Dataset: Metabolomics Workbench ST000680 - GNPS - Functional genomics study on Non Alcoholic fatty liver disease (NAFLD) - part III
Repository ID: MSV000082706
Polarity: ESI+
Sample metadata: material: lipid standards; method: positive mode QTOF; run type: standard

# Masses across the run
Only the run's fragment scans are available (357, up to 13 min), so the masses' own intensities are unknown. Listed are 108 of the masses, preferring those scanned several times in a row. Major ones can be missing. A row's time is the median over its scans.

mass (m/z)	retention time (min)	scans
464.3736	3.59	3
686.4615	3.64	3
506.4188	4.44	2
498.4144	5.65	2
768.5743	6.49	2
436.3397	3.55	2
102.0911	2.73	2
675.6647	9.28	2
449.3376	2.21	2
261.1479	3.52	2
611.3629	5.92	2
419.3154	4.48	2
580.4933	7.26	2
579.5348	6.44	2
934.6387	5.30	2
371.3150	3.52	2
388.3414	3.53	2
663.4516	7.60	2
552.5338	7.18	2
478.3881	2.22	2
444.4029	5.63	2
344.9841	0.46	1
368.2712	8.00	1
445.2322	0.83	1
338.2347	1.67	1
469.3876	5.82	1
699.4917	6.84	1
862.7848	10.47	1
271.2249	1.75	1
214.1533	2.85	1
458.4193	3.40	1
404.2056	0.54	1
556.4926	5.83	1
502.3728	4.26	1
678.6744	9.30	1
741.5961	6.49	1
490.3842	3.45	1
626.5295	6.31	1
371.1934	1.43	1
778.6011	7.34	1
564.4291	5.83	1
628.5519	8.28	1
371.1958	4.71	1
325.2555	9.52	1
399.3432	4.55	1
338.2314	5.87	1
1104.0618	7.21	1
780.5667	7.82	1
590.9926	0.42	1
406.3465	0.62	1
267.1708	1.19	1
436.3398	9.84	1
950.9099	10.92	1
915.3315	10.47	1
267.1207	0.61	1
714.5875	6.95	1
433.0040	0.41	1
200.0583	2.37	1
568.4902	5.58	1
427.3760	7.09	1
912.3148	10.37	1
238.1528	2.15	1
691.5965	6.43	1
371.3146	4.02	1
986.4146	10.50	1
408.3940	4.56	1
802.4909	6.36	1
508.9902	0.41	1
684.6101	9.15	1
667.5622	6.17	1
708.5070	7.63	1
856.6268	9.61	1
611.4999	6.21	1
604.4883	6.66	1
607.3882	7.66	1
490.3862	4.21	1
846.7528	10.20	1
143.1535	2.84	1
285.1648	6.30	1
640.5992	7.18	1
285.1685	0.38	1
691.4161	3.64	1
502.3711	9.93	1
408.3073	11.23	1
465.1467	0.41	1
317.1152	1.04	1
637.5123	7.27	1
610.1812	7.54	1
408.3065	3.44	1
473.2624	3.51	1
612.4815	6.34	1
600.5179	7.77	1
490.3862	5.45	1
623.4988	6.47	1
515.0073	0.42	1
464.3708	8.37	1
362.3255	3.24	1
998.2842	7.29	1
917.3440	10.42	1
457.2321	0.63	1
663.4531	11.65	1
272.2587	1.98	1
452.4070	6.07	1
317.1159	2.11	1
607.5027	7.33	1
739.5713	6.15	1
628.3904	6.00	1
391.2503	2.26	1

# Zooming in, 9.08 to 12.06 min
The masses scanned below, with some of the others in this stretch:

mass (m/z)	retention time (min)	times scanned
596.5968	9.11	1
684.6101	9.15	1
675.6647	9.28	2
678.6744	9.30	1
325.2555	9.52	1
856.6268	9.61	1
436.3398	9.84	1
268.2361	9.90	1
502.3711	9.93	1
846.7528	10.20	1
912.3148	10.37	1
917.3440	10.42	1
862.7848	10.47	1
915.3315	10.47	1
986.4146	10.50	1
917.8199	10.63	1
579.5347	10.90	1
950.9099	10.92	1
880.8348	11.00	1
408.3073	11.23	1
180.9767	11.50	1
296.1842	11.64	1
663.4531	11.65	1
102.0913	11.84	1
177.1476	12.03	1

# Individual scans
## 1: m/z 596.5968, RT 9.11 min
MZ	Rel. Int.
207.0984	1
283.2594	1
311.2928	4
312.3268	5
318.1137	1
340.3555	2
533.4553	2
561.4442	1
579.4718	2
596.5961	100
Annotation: Tentative composition C38H78NO3+. Estimated probability 0.85.
Assigned peaks:
- m/z 311.2928 C20H39O2+
- m/z 312.3268 C20H42NO+
- m/z 340.3555 C22H46NO+
- m/z 596.5961 C38H78NO3+ (precursor)

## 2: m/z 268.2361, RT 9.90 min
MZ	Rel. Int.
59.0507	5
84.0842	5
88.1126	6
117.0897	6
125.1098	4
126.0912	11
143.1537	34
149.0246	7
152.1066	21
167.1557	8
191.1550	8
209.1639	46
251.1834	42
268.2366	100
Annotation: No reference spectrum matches. No confident formula. Precursor loses C3H9N to 209.1639. Fragments with one fitting formula: 143.1537 C8H19N2+, 88.1126 C5H14N+.

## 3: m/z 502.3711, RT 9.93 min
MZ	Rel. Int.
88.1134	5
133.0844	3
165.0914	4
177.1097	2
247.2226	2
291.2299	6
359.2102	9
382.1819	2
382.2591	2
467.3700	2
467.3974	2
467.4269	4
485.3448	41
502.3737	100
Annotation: Tentative composition C27H52NO7+. A better scan would help confirm this. Estimated probability 0.55.
Assigned peaks:
- m/z 165.0914 C10H13O2+
- m/z 485.3448 C27H49O7+ (NH3 lost)
- m/z 502.3737 C27H52NO7+ (precursor)
Candidates for C27H48O7 [M+NH4]+, with the chance of each:
- CCCCCCC(C)(C)c1ccc(OCCOCCOCCOCCOCCOCCO)cc1, p=7%
- CCCCCCCCCc1ccc(OCCOCCOCCOCCOCCOCCO)cc1, p=6%
- other, p=87%

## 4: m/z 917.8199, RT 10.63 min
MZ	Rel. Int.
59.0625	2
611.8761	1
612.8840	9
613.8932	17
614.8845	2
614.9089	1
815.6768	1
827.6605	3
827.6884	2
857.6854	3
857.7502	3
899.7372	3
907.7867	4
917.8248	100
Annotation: Tentative composition C57H109N2O6+. This ion alone may not settle the call.

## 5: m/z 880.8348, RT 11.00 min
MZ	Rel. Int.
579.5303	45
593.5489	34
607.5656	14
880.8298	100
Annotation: Ion formula C55H110NO6+; adduct and structure open. Estimated probability 1.00. Likely class: Glycerolipids.
Assigned peaks:
- m/z 593.5489 C38H73O4+
- m/z 607.5656 C39H75O4+
- m/z 880.8298 C55H110NO6+ (precursor)

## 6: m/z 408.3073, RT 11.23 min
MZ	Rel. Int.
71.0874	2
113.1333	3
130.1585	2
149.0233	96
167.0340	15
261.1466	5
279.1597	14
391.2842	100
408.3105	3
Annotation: Likely formula C24H38O4 ([M+NH4]+, ion C24H42NO4+). Estimated probability 0.87. Likely class: Benzene and substituted derivatives.
Assigned peaks:
- m/z 149.0233 C8H5O3+
- m/z 167.0340 C8H7O4+
- m/z 279.1597 C16H23O4+ (C8H19N lost)
- m/z 391.2842 C24H39O4+ (NH3 lost)
- m/z 408.3105 C24H42NO4+ (precursor)

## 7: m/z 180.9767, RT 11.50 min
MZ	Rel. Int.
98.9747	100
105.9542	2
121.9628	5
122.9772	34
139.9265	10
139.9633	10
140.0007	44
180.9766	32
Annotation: Likely inorganic or metal-containing ion. Estimated probability 0.80.

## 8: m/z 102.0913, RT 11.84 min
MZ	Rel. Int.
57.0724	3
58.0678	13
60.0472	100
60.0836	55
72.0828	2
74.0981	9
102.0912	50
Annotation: Tentative composition C5H12NO+.

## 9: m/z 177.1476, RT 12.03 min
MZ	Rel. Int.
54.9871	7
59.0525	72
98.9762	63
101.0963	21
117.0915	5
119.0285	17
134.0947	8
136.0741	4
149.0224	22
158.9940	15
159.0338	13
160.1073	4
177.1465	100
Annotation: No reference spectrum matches. No confident formula. Fragments with one fitting formula: 117.0915 C6H13O2+, 101.0963 C6H13O+.

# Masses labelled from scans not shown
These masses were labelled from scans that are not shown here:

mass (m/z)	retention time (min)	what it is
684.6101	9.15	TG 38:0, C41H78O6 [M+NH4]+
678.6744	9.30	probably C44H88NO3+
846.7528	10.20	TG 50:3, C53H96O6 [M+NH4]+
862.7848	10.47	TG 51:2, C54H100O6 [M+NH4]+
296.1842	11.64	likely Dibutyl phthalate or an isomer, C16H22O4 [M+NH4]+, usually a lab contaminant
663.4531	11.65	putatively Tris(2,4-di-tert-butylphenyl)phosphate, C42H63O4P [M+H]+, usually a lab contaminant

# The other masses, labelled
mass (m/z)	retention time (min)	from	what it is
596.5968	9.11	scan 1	tentatively C38H78NO3+
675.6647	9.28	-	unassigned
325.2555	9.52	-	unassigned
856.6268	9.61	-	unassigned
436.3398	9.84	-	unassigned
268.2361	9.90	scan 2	unassigned
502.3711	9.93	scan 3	tentatively C27H52NO7+
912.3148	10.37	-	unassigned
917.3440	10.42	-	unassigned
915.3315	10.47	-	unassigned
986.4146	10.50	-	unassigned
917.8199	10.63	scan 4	tentatively C57H109N2O6+
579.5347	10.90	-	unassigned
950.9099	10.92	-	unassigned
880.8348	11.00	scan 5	C55H110NO6+
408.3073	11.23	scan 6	probably C24H38O4 [M+NH4]+
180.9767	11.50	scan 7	probably an inorganic or metal-containing ion
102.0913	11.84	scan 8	tentatively C5H12NO+
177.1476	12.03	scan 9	unassigned